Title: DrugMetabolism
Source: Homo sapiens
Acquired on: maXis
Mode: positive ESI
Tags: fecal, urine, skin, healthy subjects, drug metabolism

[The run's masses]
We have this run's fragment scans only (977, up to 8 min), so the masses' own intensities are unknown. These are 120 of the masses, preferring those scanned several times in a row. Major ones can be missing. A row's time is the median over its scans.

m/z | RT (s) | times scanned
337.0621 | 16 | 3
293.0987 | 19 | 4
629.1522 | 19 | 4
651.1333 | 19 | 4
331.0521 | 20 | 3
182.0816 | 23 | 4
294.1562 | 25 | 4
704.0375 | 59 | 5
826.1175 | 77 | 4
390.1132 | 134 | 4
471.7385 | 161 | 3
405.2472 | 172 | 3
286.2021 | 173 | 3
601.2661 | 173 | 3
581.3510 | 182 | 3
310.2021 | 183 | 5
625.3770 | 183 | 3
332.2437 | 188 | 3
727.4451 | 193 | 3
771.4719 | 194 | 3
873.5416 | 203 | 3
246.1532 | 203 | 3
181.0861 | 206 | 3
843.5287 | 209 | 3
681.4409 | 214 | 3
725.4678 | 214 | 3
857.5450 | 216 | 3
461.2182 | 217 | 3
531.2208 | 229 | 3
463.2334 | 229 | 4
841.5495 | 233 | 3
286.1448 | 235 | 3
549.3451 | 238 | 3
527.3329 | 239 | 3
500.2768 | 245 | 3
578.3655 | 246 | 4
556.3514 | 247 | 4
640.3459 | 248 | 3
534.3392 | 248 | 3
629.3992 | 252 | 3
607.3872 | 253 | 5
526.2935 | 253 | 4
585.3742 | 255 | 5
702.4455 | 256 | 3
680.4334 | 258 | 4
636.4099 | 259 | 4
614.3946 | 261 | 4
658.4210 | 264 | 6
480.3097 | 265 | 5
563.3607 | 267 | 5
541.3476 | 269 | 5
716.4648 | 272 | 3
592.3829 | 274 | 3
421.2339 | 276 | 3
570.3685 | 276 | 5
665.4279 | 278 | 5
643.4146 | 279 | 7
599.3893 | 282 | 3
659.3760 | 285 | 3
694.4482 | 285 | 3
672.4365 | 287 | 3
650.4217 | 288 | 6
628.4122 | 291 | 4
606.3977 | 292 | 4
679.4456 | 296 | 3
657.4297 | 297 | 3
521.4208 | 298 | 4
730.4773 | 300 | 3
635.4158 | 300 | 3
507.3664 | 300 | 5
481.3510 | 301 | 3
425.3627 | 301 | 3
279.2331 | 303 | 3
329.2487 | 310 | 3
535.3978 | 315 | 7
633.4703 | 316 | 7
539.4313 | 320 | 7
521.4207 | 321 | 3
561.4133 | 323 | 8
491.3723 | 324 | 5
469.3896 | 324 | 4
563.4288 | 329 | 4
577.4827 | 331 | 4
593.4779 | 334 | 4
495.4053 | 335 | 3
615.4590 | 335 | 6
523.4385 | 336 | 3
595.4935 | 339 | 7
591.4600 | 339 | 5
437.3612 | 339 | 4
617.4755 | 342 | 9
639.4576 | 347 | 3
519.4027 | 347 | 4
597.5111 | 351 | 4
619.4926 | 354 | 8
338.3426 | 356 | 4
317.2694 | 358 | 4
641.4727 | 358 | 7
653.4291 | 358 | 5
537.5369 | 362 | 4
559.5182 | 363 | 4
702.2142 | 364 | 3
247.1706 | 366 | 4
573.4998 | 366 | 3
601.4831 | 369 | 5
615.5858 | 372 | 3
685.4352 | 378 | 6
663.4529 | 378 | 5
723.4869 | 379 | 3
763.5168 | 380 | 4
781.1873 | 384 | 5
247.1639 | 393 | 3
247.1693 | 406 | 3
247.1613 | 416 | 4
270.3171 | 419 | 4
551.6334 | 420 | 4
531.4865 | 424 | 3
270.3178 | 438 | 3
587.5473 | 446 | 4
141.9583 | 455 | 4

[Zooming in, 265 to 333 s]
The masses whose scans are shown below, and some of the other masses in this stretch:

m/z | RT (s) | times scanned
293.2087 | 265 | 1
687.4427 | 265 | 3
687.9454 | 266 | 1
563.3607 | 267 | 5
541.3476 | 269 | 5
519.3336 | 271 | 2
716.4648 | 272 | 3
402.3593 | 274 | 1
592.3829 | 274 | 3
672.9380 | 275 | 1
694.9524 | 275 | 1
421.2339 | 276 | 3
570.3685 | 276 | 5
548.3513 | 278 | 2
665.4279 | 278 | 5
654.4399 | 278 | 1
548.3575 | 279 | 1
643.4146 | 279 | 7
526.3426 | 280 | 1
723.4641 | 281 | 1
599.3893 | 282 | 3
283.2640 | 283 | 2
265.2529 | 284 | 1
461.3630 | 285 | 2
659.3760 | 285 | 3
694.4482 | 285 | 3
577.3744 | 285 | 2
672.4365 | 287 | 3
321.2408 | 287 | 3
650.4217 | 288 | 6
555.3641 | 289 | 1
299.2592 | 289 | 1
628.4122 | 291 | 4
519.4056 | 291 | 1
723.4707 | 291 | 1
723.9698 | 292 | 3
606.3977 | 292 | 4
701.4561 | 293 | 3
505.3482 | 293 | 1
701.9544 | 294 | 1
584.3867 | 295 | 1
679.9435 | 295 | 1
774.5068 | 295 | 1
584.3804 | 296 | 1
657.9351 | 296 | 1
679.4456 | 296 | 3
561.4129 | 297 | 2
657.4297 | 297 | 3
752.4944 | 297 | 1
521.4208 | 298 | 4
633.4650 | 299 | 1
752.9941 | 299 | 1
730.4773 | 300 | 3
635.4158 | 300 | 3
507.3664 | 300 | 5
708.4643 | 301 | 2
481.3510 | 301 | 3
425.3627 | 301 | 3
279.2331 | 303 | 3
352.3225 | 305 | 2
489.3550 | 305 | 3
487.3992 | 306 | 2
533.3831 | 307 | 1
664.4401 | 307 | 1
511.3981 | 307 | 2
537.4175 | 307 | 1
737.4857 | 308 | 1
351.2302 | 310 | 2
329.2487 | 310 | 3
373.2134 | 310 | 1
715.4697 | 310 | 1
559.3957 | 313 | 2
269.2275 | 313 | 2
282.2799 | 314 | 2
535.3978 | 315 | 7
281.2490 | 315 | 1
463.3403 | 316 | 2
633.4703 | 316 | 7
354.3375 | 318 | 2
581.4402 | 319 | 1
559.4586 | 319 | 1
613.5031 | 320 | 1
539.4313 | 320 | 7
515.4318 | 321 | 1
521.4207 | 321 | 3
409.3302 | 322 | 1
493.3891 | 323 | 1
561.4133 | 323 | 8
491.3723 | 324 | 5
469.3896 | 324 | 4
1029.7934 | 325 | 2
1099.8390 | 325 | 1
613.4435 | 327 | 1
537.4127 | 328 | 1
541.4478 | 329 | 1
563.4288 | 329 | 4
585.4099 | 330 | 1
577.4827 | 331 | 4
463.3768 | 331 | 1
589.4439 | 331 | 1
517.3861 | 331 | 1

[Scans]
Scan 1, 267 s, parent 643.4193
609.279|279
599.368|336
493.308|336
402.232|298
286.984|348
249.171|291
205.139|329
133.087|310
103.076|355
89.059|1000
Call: Fragments with one fitting formula: 89.059 C4H9O2+.

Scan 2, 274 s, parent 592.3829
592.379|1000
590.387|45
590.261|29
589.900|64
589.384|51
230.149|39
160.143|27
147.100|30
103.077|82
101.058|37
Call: Fragments with one fitting formula: 160.143 C7H18N3O+.

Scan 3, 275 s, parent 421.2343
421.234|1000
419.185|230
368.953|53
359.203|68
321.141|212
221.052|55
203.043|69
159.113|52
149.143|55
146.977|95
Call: Tentative composition C18H39NaO7P+.

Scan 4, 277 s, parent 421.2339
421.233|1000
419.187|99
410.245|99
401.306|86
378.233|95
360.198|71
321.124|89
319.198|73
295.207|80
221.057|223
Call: Tentative composition C18H39NaO7P+. A better scan would help confirm this.

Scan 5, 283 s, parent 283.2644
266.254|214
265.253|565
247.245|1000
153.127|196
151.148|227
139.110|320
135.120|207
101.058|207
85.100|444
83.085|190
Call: Ion formula C18H35O2+; adduct and structure open. Likely class: Fatty Acyls.
Peak formulas, by exact mass:
- m/z 83.085 C6H11+
- m/z 85.100 C6H13+
- m/z 101.058 C5H9O2+
- m/z 139.110 C9H15O+
- m/z 151.148 C11H19+
- m/z 153.127 C10H17O+
- m/z 265.253 C18H33O+ (H2O lost)

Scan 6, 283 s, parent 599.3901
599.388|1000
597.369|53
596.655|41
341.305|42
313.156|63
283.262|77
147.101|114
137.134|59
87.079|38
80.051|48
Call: Fragments with one fitting formula: 137.134 C10H17+.

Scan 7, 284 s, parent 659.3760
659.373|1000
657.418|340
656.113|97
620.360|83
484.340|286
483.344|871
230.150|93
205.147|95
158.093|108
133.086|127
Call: Tentative composition C35H56NaO10+. A better scan would help confirm this.

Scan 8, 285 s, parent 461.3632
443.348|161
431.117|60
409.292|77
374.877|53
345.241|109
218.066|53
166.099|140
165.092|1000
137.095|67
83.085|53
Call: [M+H]+ of C29H48O4; a weak lead is 13'-carboxy-alpha-tocopherol, Cc1c(C)c2c(c(C)c1O)CCC(C)(CCCC(C)CCCC(C)CCCC(C)C(=O)O)O2 or something close to it.
Peak formulas, by exact mass:
- m/z 83.085 C6H11+
- m/z 137.095 C9H13O+
- m/z 165.092 C10H13O2+
- m/z 345.241 C22H33O3+
- m/z 443.348 C29H47O3+ (H2O lost)

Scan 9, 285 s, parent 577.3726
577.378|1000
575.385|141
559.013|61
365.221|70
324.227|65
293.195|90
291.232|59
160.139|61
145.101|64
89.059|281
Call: Fragments with one fitting formula: 89.059 C4H9O2+.

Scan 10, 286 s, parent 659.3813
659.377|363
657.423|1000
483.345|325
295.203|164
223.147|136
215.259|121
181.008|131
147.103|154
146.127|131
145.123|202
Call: Tentative composition C35H56NaO10+. A better scan would help confirm this.

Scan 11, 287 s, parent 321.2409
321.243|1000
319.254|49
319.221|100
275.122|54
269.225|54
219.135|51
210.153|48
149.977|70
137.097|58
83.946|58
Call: Tentative composition C20H33O3+. A better scan would help confirm this.

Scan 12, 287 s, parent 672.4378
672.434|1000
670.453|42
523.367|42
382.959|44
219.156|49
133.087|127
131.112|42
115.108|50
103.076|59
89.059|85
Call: Fragments with one fitting formula: 89.059 C4H9O2+.

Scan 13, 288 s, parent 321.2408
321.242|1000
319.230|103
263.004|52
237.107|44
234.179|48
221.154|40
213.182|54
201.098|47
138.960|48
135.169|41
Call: Tentative composition C20H33O3+. A better scan would help confirm this.

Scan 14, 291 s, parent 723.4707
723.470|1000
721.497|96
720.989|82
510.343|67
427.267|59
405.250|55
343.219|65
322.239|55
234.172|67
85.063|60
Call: Tentative composition C35H72KO12+. Another ion of the same compound would help confirm this.

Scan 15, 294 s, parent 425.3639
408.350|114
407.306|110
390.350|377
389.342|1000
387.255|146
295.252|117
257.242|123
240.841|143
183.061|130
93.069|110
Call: Tentative composition C26H49O4+.
Peak formulas, by exact mass:
- m/z 93.069 C7H9+
- m/z 389.342 C26H45O2+ (2 H2O lost)

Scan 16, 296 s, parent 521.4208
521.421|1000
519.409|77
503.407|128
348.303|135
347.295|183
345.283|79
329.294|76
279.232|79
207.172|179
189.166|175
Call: Tentative composition C32H57O5+.
Peak formulas, by exact mass:
- m/z 207.172 C14H23O+
- m/z 279.232 C18H31O2+
- m/z 347.295 C23H39O2+
- m/z 503.407 C32H55O4+ (H2O lost)
- m/z 521.421 C32H57O5+ precursor
Structure candidates for C32H56O5 [M+H]+, most likely first:
- CC(=O)OC1CCC2(C)C(CCC3(C)C2CC(O)C2C(C(C)(O)CCCC(C)(C)O)CCC23C)C1(C)C (0.21)
- CC(=O)OC1CC2C3(C)CCC(O)C(C)(C)C3CCC2(C)C2(C)CCC(C(C)(O)CCCC(C)(C)O)C12 (0.03)
- none of these (0.76)

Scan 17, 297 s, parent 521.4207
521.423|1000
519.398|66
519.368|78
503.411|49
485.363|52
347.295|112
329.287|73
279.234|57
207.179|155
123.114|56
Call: Tentative composition C32H57O5+. A better scan would help confirm this.

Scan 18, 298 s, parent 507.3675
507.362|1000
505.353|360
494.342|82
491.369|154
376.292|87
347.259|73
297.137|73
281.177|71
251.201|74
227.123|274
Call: Tentative composition C30H51O6+. A better scan would help confirm this.

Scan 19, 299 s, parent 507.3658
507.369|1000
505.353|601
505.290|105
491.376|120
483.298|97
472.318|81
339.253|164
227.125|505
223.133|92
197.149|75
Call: Tentative composition C30H51O6+. A better scan would help confirm this.

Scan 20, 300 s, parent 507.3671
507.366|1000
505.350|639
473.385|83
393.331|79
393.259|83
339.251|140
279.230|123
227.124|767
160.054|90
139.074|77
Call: Tentative composition C30H51O6+. A better scan would help confirm this.

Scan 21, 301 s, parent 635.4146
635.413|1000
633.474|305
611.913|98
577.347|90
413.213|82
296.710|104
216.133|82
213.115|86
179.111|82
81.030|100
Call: No annotation.

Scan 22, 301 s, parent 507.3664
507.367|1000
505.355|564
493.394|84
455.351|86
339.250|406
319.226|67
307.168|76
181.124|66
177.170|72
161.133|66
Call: Tentative composition C30H51O6+. A better scan would help confirm this.

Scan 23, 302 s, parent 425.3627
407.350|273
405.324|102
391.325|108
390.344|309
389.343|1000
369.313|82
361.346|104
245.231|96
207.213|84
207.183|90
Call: Tentative composition C26H49O4+.
Peak formulas, by exact mass:
- m/z 361.346 C25H45O+ (CH2O2 + H2O lost)
- m/z 389.343 C26H45O2+ (2 H2O lost)
- m/z 407.350 C26H47O3+ (H2O lost)

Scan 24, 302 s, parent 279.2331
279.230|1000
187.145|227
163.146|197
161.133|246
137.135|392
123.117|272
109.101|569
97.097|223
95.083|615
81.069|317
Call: Tentative composition C18H31O2+. Some main peaks are unassigned, so the spectrum may be mixed.

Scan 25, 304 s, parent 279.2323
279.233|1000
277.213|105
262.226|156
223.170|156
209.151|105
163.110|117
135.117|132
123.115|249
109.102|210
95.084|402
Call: Tentative composition C18H31O2+.
Peak formulas, by exact mass:
- m/z 95.084 C7H11+
- m/z 109.102 C8H13+
- m/z 123.115 C9H15+
- m/z 135.117 C10H15+
- m/z 163.110 C11H15O+
- m/z 209.151 C13H21O2+ (C5H10 lost)
- m/z 223.170 C14H23O2+ (C4H8 lost)
- m/z 279.233 C18H31O2+ precursor

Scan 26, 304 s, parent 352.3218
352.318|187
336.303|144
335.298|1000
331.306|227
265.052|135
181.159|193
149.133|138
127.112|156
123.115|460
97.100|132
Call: Ion formula C22H42NO2+; adduct and structure open. A better scan would help confirm this.

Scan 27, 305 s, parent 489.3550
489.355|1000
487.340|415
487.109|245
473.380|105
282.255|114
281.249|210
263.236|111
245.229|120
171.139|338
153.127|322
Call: Tentative composition C30H49O5+. A better scan would help confirm this.
Peak formulas, by exact mass:
- m/z 153.127 C10H17O+
- m/z 171.139 C10H19O2+
- m/z 263.236 C18H31O+
- m/z 281.249 C18H33O2+
- m/z 489.355 C30H49O5+ precursor

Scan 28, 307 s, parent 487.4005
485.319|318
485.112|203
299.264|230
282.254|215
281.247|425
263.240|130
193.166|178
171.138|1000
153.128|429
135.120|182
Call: Tentative composition C28H55O6+. A better scan would help confirm this.
Peak formulas, by exact mass:
- m/z 153.128 C10H17O+
- m/z 171.138 C10H19O2+
- m/z 281.247 C18H33O2+

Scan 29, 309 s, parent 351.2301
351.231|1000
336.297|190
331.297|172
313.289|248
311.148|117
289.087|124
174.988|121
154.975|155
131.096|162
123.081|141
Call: Tentative composition C22H32NaO2+. Another ion of the same compound would help confirm this. Some main peaks are unassigned, so the spectrum may be mixed.

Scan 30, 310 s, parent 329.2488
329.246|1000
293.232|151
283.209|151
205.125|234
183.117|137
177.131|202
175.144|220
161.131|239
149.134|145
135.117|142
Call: Tentative composition C22H33O2+.

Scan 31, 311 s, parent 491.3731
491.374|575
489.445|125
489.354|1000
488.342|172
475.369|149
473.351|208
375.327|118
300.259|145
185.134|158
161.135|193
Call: Tentative composition C30H51O5+.

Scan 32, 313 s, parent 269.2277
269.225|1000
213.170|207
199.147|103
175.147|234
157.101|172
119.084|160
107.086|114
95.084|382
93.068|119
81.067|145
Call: Tentative composition C20H29+.
Peak formulas, by exact mass:
- m/z 93.068 C7H9+
- m/z 95.084 C7H11+
- m/z 107.086 C8H11+
- m/z 119.084 C9H11+
- m/z 157.101 C12H13+
- m/z 175.147 C13H19+ (C7H10 lost)
- m/z 199.147 C15H19+ (C5H10 lost)
- m/z 269.225 C20H29+ precursor

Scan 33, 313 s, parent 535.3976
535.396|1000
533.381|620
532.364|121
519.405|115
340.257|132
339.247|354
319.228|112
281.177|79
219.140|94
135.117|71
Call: Fragments with one fitting formula: 135.117 C10H15+.

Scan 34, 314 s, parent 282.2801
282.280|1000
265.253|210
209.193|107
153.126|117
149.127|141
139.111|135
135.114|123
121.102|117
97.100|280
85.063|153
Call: Tentative composition C18H36NO+.

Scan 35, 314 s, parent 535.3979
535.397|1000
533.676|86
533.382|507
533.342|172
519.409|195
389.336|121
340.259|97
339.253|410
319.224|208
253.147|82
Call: Precursor loses C6H10O4 to 389.336.

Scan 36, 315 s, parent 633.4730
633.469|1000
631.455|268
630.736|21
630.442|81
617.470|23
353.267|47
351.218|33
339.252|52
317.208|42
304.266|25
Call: Tentative composition C36H66NaO7+. A better scan would help confirm this.

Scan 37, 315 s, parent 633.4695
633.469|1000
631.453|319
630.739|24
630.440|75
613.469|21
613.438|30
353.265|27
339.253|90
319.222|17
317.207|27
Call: Tentative composition C36H66NaO7+. A better scan would help confirm this.

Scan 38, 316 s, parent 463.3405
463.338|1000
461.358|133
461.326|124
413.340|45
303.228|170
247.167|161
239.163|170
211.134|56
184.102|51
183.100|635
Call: Tentative composition C28H47O5+.
Peak formulas, by exact mass:
- m/z 183.100 C10H15O3+
- m/z 211.134 C12H19O3+
- m/z 239.163 C14H23O3+
- m/z 247.167 C16H23O2+
- m/z 303.228 C20H31O2+
- m/z 463.338 C28H47O5+ precursor

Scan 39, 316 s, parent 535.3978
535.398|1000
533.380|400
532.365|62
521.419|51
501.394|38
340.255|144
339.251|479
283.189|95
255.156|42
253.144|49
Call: Unknown.

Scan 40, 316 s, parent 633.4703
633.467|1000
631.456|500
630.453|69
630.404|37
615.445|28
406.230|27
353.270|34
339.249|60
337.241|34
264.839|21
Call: Tentative composition C36H66NaO7+. A better scan would help confirm this.

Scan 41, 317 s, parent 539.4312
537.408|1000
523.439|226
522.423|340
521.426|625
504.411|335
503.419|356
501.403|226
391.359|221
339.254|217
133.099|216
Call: Tentative composition C32H59O6+. A better scan would help confirm this.

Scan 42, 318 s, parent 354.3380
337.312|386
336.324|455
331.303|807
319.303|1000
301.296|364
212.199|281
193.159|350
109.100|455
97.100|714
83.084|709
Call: Tentative composition C22H44NO2+.
Peak formulas, by exact mass:
- m/z 83.084 C6H11+
- m/z 97.100 C7H13+
- m/z 109.100 C8H13+
- m/z 193.159 C13H21O+
- m/z 212.199 C13H26NO+
- m/z 336.324 C22H42NO+ (H2O lost)
- m/z 337.312 C22H41O2+ (NH3 lost)

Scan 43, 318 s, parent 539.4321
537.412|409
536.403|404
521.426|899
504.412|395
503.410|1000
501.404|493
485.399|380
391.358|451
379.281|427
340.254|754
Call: Tentative composition C32H59O6+. A better scan would help confirm this.

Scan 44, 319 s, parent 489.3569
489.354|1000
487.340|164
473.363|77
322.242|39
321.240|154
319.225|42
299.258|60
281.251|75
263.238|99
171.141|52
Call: Tentative composition C30H49O5+.

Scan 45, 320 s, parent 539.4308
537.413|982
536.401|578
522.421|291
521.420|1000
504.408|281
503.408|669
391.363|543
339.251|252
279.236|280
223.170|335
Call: Tentative composition C32H59O6+.

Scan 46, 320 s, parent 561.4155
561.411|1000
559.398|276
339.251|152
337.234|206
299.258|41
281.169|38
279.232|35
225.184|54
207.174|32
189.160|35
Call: Tentative composition C32H58NaO6+. A better scan would help confirm this.
Peak formulas, by exact mass:
- m/z 207.174 C14H23O+
- m/z 279.232 C18H31O2+
- m/z 281.169 C14H26NaO4+
- m/z 299.258 C18H35O3+
- m/z 561.411 C32H58NaO6+ precursor

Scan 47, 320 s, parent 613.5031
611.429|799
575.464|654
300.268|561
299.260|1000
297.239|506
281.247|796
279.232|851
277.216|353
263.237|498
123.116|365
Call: Tentative composition C36H69O7+.

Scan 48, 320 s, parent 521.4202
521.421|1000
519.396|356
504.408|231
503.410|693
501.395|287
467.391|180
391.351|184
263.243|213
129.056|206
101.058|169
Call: Tentative composition C32H57O5+. A better scan would help confirm this.

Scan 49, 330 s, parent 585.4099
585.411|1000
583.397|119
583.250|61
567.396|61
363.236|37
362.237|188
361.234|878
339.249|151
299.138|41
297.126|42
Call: Formula candidates: C31H57N2O8+ 0.29.

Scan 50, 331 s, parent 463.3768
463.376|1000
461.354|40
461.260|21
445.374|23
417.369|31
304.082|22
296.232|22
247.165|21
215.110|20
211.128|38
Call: Tentative composition C29H51O4+. A better scan would help confirm this.

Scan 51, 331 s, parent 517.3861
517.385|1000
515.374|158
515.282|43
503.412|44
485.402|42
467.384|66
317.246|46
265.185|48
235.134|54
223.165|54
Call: Tentative composition C30H54NaO5+. Another ion of the same compound would help confirm this.

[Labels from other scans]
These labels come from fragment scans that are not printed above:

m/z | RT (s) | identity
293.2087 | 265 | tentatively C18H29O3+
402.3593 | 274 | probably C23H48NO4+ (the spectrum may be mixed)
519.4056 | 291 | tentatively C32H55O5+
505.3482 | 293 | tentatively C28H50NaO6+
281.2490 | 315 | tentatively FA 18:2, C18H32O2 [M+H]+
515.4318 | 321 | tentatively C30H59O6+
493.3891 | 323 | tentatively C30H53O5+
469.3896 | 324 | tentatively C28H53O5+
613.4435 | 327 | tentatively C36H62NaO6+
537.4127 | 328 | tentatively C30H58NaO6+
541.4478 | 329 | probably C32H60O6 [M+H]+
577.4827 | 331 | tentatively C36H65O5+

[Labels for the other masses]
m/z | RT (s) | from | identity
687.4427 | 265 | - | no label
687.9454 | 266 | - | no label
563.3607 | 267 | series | probably an ethoxylated polymer, one of a series 44.026 Da apart in neutral mass
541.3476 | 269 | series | probably an ethoxylated polymer, one of a series 44.026 Da apart in neutral mass
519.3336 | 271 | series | probably an ethoxylated polymer, one of a series 44.026 Da apart in neutral mass
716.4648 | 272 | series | probably an ethoxylated polymer, one of a series 44.026 Da apart in neutral mass
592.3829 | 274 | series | probably an ethoxylated polymer, one of a series 44.026 Da apart in neutral mass
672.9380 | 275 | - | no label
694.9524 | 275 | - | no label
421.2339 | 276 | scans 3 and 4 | tentatively C18H39NaO7P+
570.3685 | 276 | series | probably an ethoxylated polymer, one of a series 44.026 Da apart in neutral mass
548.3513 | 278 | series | probably an ethoxylated polymer, one of a series 44.026 Da apart in neutral mass
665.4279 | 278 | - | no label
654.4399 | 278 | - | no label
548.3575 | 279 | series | probably an ethoxylated polymer, one of a series 44.026 Da apart in neutral mass
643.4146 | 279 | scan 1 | no label
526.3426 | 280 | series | probably an ethoxylated polymer, one of a series 44.026 Da apart in neutral mass
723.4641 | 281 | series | probably an ethoxylated polymer, one of a series 44.026 Da apart in neutral mass
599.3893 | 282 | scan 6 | no label
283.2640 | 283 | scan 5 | C18H35O2+
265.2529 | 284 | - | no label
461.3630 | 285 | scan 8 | tentatively 13'-carboxy-alpha-tocopherol or an isomer, C29H48O4 [M+H]+
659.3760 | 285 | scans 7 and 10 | tentatively C35H56NaO10+
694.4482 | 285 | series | probably an ethoxylated polymer, one of a series 44.026 Da apart in neutral mass
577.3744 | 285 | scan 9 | no label
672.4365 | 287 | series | probably an ethoxylated polymer, one of a series 44.026 Da apart in neutral mass
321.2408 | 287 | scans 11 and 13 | tentatively C20H33O3+
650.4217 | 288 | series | probably an ethoxylated polymer, one of a series 44.026 Da apart in neutral mass
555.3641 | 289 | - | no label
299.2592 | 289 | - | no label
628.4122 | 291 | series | probably an ethoxylated polymer, one of a series 44.026 Da apart in neutral mass
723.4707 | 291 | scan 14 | tentatively C35H72KO12+, in a PEG-type series, so probably a contaminant
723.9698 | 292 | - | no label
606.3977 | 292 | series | probably an ethoxylated polymer, one of a series 44.026 Da apart in neutral mass
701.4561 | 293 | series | probably an ethoxylated polymer, one of a series 44.026 Da apart in neutral mass
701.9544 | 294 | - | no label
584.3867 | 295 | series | probably an ethoxylated polymer, one of a series 44.026 Da apart in neutral mass
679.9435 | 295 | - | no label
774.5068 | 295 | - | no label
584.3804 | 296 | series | probably an ethoxylated polymer, one of a series 44.026 Da apart in neutral mass
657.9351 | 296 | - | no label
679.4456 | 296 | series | probably an ethoxylated polymer, one of a series 44.026 Da apart in neutral mass
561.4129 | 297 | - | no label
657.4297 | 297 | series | probably an ethoxylated polymer, one of a series 44.026 Da apart in neutral mass
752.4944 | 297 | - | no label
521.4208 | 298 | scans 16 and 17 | tentatively C32H57O5+
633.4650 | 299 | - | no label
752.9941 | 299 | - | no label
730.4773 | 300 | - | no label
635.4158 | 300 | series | probably an ethoxylated polymer, one of a series 44.026 Da apart in neutral mass
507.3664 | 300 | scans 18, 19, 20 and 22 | tentatively C30H51O6+
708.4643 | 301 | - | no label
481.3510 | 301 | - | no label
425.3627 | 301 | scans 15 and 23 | tentatively C26H49O4+
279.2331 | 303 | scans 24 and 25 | tentatively C18H31O2+ (the spectrum may be mixed)
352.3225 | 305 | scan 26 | probably C22H42NO2+
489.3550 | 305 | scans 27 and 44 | tentatively C30H49O5+
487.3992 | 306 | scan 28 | tentatively C28H55O6+
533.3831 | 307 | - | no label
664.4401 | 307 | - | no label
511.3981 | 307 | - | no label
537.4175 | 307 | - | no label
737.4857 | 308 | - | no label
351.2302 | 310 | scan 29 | tentatively C22H32NaO2+ (the spectrum may be mixed)
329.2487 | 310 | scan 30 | tentatively C22H33O2+
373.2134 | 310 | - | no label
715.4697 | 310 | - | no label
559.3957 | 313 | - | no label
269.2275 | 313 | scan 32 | tentatively C20H29+
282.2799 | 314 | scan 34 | tentatively C18H36NO+
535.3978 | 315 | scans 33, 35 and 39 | no label
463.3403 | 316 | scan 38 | tentatively C28H47O5+
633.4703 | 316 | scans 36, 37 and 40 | tentatively C36H66NaO7+
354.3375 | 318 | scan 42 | tentatively C22H44NO2+
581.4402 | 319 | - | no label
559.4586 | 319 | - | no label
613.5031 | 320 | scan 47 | tentatively C36H69O7+
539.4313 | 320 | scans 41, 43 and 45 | tentatively C32H59O6+
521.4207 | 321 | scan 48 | tentatively C32H57O5+
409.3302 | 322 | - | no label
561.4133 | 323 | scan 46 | tentatively C32H58NaO6+
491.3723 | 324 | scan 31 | tentatively C30H51O5+
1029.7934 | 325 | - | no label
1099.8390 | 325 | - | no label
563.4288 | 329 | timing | probably [M+Na]+ of the molecule that gives 541.4478 (C32H60O6)
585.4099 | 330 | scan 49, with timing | probably [M+2Na-H]+ of the molecule that gives 541.4478 (C32H60O6)
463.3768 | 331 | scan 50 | tentatively C29H51O4+
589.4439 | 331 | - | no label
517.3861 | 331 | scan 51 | tentatively C30H54NaO5+

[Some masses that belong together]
- At 329 s, 3 masses probably come from one molecule, C32H60O6: 541.4478 [M+H]+, 563.4288 [M+Na]+ and 585.4099 [M+2Na-H]+.